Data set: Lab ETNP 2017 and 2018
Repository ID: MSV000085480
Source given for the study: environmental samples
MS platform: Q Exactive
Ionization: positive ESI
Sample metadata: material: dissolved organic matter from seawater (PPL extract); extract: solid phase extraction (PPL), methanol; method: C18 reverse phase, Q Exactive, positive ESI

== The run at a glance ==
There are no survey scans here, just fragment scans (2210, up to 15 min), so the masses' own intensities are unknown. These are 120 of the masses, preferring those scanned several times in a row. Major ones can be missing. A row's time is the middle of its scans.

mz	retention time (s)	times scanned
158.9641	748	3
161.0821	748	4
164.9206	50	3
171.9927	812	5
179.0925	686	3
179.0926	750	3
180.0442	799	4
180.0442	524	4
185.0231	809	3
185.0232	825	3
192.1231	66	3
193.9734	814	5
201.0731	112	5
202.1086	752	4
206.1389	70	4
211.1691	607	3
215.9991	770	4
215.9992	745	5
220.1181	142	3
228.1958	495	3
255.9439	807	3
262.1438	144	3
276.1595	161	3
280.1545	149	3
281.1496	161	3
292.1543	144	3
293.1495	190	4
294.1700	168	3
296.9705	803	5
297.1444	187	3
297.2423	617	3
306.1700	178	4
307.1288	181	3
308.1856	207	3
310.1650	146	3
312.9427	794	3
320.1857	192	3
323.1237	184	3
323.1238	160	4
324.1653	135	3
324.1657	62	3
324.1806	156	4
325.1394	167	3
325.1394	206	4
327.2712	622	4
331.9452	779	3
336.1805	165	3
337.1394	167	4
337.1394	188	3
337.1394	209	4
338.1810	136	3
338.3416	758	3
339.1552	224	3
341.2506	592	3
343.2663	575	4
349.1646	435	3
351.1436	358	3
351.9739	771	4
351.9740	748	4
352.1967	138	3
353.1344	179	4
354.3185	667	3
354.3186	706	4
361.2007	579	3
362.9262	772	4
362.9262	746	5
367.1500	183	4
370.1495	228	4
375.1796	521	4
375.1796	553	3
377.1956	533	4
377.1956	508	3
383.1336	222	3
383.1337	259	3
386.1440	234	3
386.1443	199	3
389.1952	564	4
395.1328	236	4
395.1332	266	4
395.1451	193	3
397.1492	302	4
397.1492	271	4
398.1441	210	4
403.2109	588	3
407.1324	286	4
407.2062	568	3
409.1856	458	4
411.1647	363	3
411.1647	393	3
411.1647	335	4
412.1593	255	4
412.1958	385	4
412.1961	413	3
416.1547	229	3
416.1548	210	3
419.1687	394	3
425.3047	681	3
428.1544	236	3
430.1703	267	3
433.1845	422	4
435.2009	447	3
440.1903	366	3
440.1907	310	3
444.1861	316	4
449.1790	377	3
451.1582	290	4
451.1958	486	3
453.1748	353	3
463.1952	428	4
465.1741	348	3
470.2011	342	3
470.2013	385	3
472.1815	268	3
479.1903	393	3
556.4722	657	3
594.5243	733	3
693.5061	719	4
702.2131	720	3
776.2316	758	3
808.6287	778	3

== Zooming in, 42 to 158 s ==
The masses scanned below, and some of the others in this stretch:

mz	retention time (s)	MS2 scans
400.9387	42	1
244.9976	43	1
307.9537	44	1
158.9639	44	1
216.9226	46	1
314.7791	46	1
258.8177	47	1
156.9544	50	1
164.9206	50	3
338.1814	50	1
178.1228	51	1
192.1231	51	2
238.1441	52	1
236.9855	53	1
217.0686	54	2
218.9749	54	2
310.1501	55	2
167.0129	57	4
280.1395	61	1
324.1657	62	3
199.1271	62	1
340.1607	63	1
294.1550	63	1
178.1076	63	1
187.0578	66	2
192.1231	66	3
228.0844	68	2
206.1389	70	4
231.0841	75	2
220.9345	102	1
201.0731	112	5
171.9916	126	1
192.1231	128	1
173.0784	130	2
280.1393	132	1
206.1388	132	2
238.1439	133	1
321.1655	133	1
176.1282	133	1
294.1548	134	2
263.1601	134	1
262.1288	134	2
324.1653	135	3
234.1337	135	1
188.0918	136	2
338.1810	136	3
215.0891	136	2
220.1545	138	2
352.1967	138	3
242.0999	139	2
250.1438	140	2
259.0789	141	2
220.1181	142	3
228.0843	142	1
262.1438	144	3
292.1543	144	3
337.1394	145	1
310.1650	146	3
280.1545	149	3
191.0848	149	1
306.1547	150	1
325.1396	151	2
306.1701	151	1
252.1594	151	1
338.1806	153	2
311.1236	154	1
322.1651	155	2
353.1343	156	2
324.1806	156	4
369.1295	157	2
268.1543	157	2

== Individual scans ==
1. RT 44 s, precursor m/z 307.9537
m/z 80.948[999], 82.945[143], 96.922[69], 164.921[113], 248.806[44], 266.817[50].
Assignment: Reads as inorganic or metal-containing ion.

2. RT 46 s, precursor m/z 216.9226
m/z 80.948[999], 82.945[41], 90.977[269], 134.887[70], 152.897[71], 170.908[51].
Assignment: Likely salt cluster ion: C2O2ClF3Na3+.

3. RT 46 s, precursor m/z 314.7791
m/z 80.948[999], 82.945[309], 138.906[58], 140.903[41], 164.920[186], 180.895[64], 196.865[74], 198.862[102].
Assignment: Reads as inorganic or metal-containing ion.

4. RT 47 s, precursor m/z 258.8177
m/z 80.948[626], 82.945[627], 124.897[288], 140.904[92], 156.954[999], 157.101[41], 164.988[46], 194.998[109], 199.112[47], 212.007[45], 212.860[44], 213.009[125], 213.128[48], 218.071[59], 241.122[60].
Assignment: Reads as inorganic or metal-containing ion.

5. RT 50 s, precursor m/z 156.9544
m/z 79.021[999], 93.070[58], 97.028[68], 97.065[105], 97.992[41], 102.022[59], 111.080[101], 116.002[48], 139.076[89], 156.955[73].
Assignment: No formula scored well. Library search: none.

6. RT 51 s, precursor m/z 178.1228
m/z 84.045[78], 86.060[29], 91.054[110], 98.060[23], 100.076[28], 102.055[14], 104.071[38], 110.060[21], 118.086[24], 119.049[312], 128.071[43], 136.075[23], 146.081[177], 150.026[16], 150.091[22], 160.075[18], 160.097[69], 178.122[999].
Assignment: C11H16NO+; most likely C11H15NO as [M+H]+. No structure assigned.
Peaks: m/z 84.045 C4H6NO+ (C7H10 lost) | m/z 86.060 C4H8NO+ (C7H8 lost) | m/z 91.054 C7H7+ (C4H9NO lost) | m/z 98.060 C5H8NO+ (C6H8 lost) | m/z 100.076 C5H10NO+ (C6H6 lost) | m/z 110.060 C6H8NO+ (C5H8 lost) | m/z 119.049 C8H7O+ (C3H9N lost) | m/z 136.075 C8H10NO+ (C3H6 lost) | m/z 150.091 C9H12NO+ (C2H4 lost) | m/z 178.122 C11H16NO+ precursor

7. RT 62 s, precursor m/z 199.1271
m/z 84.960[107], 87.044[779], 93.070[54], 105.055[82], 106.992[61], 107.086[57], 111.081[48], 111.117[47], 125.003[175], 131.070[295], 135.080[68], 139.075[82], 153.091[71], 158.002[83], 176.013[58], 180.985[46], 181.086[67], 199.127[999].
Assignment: By mass alone: 111.117 C8H15+, 107.086 C8H11+, 93.070 C7H9+. No formula scored well. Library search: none.

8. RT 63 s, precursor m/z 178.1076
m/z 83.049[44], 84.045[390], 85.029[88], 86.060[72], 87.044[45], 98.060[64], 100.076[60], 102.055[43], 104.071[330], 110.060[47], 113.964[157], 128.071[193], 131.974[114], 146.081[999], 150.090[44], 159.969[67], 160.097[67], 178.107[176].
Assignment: C7H16NO4+; most likely C7H15NO4 as [M+H]+. No structure assigned. Likely class: Organooxygen compounds.
Peaks: m/z 83.049 C5H7O+ | m/z 84.045 C4H6NO+ | m/z 85.029 C4H5O2+ | m/z 86.060 C4H8NO+ (C3H8O3 lost) | m/z 87.044 C4H7O2+ (C3H9NO2 lost) | m/z 98.060 C5H8NO+ | m/z 100.076 C5H10NO+ (C2H6O3 lost) | m/z 102.055 C4H8NO2+ (C3H8O2 lost) | m/z 104.071 C4H10NO2+ (C3H6O2 lost) | m/z 110.060 C6H8NO+ | m/z 128.071 C6H10NO2+ | m/z 146.081 C6H12NO3+ (CH4O lost) | m/z 160.097 C7H14NO3+ (H2O lost) | m/z 178.107 C7H16NO4+ precursor

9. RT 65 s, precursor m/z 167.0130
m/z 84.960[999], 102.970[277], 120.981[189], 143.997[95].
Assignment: Reads as inorganic or metal-containing ion.

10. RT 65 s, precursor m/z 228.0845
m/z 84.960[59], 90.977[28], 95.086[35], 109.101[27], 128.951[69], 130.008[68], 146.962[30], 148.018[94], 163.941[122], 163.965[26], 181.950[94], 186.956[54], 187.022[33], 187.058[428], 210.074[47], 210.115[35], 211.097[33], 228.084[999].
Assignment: Best ion formula, uncertain: C8H15NNaO5+. The call may need more than this one scan.

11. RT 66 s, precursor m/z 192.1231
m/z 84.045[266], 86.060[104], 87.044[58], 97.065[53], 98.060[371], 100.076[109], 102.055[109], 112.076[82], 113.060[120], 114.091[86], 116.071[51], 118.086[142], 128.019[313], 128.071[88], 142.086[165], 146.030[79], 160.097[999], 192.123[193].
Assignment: C8H18NO4+; most likely C8H17NO4 as [M+H]+. No structure assigned. Likely class: Organooxygen compounds.
Peaks: m/z 84.045 C4H6NO+ | m/z 86.060 C4H8NO+ (C4H10O3 lost) | m/z 87.044 C4H7O2+ (C4H11NO2 lost) | m/z 97.065 C6H9O+ | m/z 98.060 C5H8NO+ | m/z 100.076 C5H10NO+ (C3H8O3 lost) | m/z 102.055 C4H8NO2+ (C4H10O2 lost) | m/z 112.076 C6H10NO+ | m/z 113.060 C6H9O2+ | m/z 114.091 C6H12NO+ (C2H6O3 lost) | m/z 116.071 C5H10NO2+ (C3H8O2 lost) | m/z 118.086 C5H12NO2+ (C3H6O2 lost) | m/z 128.071 C6H10NO2+ | m/z 142.086 C7H12NO2+ | m/z 160.097 C7H14NO3+ (CH4O lost) | m/z 192.123 C8H18NO4+ precursor

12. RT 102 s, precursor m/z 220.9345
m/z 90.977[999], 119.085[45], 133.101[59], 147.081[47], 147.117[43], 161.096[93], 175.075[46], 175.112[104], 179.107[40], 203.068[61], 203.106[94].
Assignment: No formula scored well. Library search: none.

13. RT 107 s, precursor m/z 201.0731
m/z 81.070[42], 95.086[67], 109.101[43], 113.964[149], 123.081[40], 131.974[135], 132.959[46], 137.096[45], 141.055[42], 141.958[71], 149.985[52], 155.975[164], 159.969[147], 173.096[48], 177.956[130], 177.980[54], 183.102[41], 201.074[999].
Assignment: Best ion formula, uncertain: C7H14NaO5+. This ion alone may not settle the call.

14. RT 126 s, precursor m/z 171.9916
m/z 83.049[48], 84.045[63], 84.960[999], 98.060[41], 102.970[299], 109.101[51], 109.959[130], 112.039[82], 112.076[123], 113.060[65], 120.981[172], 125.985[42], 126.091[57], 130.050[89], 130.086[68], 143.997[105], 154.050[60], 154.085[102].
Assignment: Reads as inorganic or metal-containing ion. This scan alone may not settle the call.

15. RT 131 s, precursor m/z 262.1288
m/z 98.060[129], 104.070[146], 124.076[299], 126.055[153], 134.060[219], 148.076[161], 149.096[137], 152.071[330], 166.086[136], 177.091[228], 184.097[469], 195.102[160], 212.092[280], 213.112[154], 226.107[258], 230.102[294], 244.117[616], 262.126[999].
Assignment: Mass differences fit CH4O to 230.102, 2 H2O to 226.107. Ranked ion formulas (unconfirmed): C11H20NO6+ 0.92. The first would be C11H19NO6 as [M+H]+. Assuming C11H20NO6+: assigned product ions: 244.117 C11H18NO5+, 230.102 C10H16NO5+, 226.107 C11H16NO4+, 212.092 C10H14NO4+, 184.097 C9H14NO3+, 166.086 C9H12NO2+, 152.071 C8H10NO2+, 149.096 C10H13O+, 148.076 C9H10NO+, 134.060 C8H8NO+, 126.055 C6H8NO2+, 124.076 C7H10NO+, 104.070 C4H10NO2+, 98.060 C5H8NO+. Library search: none.

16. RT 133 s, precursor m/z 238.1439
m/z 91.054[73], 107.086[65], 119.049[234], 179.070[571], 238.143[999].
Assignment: Composition C13H20NO3+; not identified further.
Peaks: m/z 91.054 C7H7+ (C6H13NO3 lost) | m/z 107.086 C8H11+ (C5H9NO3 lost) | m/z 119.049 C8H7O+ (C5H13NO2 lost) | m/z 179.070 C10H11O3+ (C3H9N lost) | m/z 238.143 C13H20NO3+ precursor

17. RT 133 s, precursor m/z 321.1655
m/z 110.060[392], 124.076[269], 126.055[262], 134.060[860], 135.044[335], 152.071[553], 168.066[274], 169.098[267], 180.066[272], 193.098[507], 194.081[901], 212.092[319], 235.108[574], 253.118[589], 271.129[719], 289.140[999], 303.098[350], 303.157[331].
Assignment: C13H25N2O7+; most likely C13H24N2O7 as [M+H]+. No structure assigned.
Peaks: m/z 110.060 C6H8NO+ | m/z 124.076 C7H10NO+ (C6H15NO6 lost) | m/z 126.055 C6H8NO2+ (C7H17NO5 lost) | m/z 134.060 C8H8NO+ | m/z 135.044 C8H7O2+ | m/z 152.071 C8H10NO2+ | m/z 168.066 C8H10NO3+ | m/z 194.081 C10H12NO3+ | m/z 212.092 C10H14NO4+ | m/z 235.108 C12H15N2O3+ | m/z 253.118 C12H17N2O4+ | m/z 271.129 C12H19N2O5+ | m/z 289.140 C12H21N2O6+ (CH4O lost)

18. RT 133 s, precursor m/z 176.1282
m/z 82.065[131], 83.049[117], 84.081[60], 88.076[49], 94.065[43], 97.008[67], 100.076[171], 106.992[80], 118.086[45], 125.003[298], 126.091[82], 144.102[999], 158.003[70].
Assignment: C8H18NO3+; most likely C8H17NO3 as [M+H]+. No structure assigned.
Peaks: m/z 82.065 C5H8N+ | m/z 83.049 C5H7O+ | m/z 84.081 C5H10N+ (C3H8O3 lost) | m/z 88.076 C4H10NO+ (C4H8O2 lost) | m/z 94.065 C6H8N+ | m/z 100.076 C5H10NO+ (C3H8O2 lost) | m/z 118.086 C5H12NO2+ (C3H6O lost) | m/z 126.091 C7H12NO+ | m/z 144.102 C7H14NO2+ (CH4O lost)

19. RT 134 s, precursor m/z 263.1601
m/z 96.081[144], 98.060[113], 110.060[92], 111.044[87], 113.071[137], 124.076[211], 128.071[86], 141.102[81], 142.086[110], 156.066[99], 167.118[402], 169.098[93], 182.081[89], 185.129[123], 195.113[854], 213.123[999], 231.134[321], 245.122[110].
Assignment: Best ion formula, uncertain: C11H23N2O5+.
Peaks: m/z 96.081 C6H10N+ (C5H13NO5 lost) | m/z 98.060 C5H8NO+ (C6H15NO4 lost) | m/z 110.060 C6H8NO+ | m/z 111.044 C6H7O2+ | m/z 113.071 C5H9N2O+ (C6H14O4 lost) | m/z 124.076 C7H10NO+ | m/z 128.071 C6H10NO2+ (C5H13NO3 lost) | m/z 141.102 C7H13N2O+ (C4H10O4 lost) | m/z 142.086 C7H12NO2+ (C4H11NO3 lost) | m/z 167.118 C9H15N2O+ | m/z 169.098 C8H13N2O2+ | m/z 182.081 C9H12NO3+ | m/z 185.129 C9H17N2O2+ (C2H6O3 lost) | m/z 195.113 C10H15N2O2+ | m/z 213.123 C10H17N2O3+ | m/z 231.134 C10H19N2O4+ (CH4O lost)

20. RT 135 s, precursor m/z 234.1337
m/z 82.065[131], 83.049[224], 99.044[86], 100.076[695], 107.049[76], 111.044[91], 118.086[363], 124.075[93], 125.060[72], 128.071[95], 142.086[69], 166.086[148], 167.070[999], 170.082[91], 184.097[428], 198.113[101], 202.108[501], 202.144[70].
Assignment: C10H20NO5+; most likely C10H19NO5 as [M+H]+. No structure assigned. This scan alone may not settle the call.
Peaks: m/z 82.065 C5H8N+ (C5H12O5 lost) | m/z 83.049 C5H7O+ (C5H13NO4 lost) | m/z 99.044 C5H7O2+ (C5H13NO3 lost) | m/z 100.076 C5H10NO+ (C5H10O4 lost) | m/z 107.049 C7H7O+ | m/z 111.044 C6H7O2+ | m/z 118.086 C5H12NO2+ (C5H8O3 lost) | m/z 124.075 C7H10NO+ | m/z 125.060 C7H9O2+ | m/z 128.071 C6H10NO2+ (C4H10O3 lost) | m/z 142.086 C7H12NO2+ (C3H8O3 lost) | m/z 166.086 C9H12NO2+ | m/z 167.070 C9H11O3+ | m/z 170.082 C8H12NO3+ | m/z 184.097 C9H14NO3+ | m/z 198.113 C10H16NO3+ (2 H2O lost) | m/z 202.108 C9H16NO4+ (CH4O lost)

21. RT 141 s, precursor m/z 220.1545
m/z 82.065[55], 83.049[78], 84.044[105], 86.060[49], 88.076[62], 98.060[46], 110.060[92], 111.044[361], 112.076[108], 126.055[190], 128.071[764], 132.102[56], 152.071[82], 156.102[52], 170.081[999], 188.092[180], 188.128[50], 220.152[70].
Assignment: C10H22NO4+; most likely C10H21NO4 as [M+H]+. No structure assigned. Some main peaks are unassigned, so the spectrum may be mixed.

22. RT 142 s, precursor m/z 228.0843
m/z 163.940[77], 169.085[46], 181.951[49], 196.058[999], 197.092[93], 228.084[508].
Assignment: Best ion formula, uncertain: C8H15NNaO5+.
Peaks: m/z 196.058 C7H11NNaO4+ (CH4O lost) | m/z 228.084 C8H15NNaO5+ precursor

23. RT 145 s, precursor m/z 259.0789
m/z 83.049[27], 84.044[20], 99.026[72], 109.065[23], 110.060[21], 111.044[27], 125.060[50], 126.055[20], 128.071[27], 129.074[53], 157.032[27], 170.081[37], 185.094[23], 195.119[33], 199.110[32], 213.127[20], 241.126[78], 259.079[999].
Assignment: By mass alone: 128.071 C6H10NO2+, 126.055 C6H8NO2+, 110.060 C6H8NO+, 109.065 C7H9O+, 84.044 C4H6NO+, 83.049 C5H7O+. Commonly read as 84.044 (glutamate or glutamine fragment), though other structures fit. No formula scored well. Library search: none.

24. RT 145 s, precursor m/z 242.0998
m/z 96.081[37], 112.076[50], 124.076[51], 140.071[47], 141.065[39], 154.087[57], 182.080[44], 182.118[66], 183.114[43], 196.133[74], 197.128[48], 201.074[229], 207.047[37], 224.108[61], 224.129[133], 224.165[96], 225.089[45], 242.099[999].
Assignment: Composition C9H17NNaO5+; not identified further. This ion alone may not settle the call.

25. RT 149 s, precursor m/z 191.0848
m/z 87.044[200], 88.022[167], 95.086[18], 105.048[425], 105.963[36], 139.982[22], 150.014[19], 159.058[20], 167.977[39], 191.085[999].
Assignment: C7H15N2O2S+; most likely C7H14N2O2S as [M+H]+. No structure assigned. Likely class: Carboxylic acids and derivatives.
Peaks: m/z 87.044 C4H7O2+ (C3H8N2S lost) | m/z 88.022 C3H6NS+ (C4H9NO2 lost) | m/z 95.086 C7H11+ (H4N2O2S lost) | m/z 105.048 C3H9N2S+ (C4H6O2 lost) | m/z 159.058 C6H11N2OS+ (CH4O lost) | m/z 191.085 C7H15N2O2S+ precursor

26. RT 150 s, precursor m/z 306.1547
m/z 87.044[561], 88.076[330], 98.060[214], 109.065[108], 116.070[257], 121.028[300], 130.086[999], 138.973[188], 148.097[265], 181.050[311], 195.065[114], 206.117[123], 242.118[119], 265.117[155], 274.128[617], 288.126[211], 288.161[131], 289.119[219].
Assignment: Best ion formula, uncertain: C13H24NO7+.
Peaks: m/z 87.044 C4H7O2+ | m/z 88.076 C4H10NO+ | m/z 98.060 C5H8NO+ | m/z 109.065 C7H9O+ (C6H15NO6 lost) | m/z 116.070 C5H10NO2+ (C8H14O5 lost) | m/z 121.028 C7H5O2+ | m/z 130.086 C6H12NO2+ (C7H12O5 lost) | m/z 148.097 C6H14NO3+ (C7H10O4 lost) | m/z 195.065 C10H11O4+ | m/z 206.117 C12H16NO2+ | m/z 274.128 C12H20NO6+ (CH4O lost)

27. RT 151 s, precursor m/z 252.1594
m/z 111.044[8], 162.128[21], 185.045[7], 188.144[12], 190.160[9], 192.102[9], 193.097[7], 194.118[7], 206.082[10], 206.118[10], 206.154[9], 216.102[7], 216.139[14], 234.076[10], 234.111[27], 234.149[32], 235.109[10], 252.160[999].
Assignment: Composition C14H22NO3+; not identified further.
Peaks: m/z 111.044 C6H7O2+ (C8H15NO lost) | m/z 162.128 C11H16N+ (C3H6O3 lost) | m/z 188.144 C13H18N+ (CH2O2 + H2O lost) | m/z 190.160 C13H20N+ (CH2O3 lost) | m/z 192.102 C11H14NO2+ (C3H8O lost) | m/z 194.118 C11H16NO2+ (C3H6O lost) | m/z 206.118 C12H16NO2+ (C2H6O lost) | m/z 206.154 C13H20NO+ (CH2O2 lost) | m/z 216.139 C14H18NO+ (2 H2O lost) | m/z 234.149 C14H20NO2+ (H2O lost) | m/z 252.160 C14H22NO3+ precursor

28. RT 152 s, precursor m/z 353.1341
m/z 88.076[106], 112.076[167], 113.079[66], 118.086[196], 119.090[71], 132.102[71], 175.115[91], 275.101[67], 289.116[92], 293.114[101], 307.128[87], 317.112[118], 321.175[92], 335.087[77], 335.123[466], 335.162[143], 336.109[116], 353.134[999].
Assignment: Best ion formula, uncertain: C16H21N2O7+.
Peaks: m/z 88.076 C4H10NO+ | m/z 112.076 C6H10NO+ | m/z 118.086 C5H12NO2+ | m/z 132.102 C6H14NO2+ | m/z 289.116 C12H19NO7+• | m/z 293.114 C14H17N2O5+ (C2H4O2 lost) | m/z 307.128 C15H19N2O5+ (CH2O2 lost) | m/z 335.123 C16H19N2O6+ (H2O lost) | m/z 336.109 C16H18NO7+ (NH3 lost) | m/z 353.134 C16H21N2O7+ precursor

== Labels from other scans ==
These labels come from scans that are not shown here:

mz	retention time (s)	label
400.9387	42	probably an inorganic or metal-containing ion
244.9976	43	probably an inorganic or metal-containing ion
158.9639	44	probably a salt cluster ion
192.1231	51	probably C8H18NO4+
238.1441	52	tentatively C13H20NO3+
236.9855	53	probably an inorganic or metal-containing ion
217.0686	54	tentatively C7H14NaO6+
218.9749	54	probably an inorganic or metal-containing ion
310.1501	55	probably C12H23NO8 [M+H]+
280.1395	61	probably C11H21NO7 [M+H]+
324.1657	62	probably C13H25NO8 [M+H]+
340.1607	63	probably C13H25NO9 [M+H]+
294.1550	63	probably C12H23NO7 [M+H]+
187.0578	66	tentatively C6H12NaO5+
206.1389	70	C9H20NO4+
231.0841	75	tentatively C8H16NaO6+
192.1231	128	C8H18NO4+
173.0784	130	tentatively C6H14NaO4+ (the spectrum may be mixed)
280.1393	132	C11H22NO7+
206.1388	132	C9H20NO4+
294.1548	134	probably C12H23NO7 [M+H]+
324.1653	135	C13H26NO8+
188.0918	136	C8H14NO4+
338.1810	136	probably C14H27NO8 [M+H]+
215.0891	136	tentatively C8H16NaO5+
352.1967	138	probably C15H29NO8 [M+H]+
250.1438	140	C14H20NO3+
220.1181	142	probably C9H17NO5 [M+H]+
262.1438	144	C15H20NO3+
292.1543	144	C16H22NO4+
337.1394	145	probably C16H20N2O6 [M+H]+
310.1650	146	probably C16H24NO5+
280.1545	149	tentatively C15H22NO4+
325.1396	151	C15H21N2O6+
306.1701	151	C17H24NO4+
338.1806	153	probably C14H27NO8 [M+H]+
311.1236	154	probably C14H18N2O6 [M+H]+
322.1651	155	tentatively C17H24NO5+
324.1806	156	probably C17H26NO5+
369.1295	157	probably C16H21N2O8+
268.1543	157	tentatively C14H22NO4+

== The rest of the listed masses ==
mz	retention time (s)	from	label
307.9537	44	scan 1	probably an inorganic or metal-containing ion
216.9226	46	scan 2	probably a salt cluster ion
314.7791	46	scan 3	probably an inorganic or metal-containing ion
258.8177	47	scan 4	probably an inorganic or metal-containing ion
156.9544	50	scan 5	no label
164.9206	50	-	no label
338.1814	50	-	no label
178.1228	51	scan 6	probably C11H15NO [M+H]+
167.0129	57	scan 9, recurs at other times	probably an inorganic or metal-containing ion (perhaps background, or a peak's tail)
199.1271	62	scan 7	no label
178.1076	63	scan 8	probably C7H15NO4 [M+H]+
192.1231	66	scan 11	probably C8H17NO4 [M+H]+
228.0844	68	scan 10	tentatively C8H15NNaO5+
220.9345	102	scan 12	no label
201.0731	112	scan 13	tentatively C7H14NaO5+
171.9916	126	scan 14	probably an inorganic or metal-containing ion
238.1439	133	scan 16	C13H20NO3+
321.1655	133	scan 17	probably C13H24N2O7 [M+H]+
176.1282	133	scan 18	probably C8H17NO3 [M+H]+
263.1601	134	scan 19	tentatively C11H23N2O5+
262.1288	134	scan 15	no label
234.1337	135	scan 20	probably C10H19NO5 [M+H]+
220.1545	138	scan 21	probably C10H21NO4 [M+H]+ (the spectrum may be mixed)
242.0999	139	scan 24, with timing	probably [M+Na]+ of the molecule that gives 220.1181 (C9H17NO5)
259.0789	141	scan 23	no label
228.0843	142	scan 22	tentatively C8H15NNaO5+
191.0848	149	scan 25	probably C7H14N2O2S [M+H]+
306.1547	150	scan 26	tentatively C13H24NO7+
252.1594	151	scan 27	C14H22NO3+
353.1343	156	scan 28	tentatively C16H21N2O7+

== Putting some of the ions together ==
- At 142 s, 2 masses probably come from one molecule, C9H17NO5: 220.1181 [M+H]+ and 242.0999 [M+Na]+.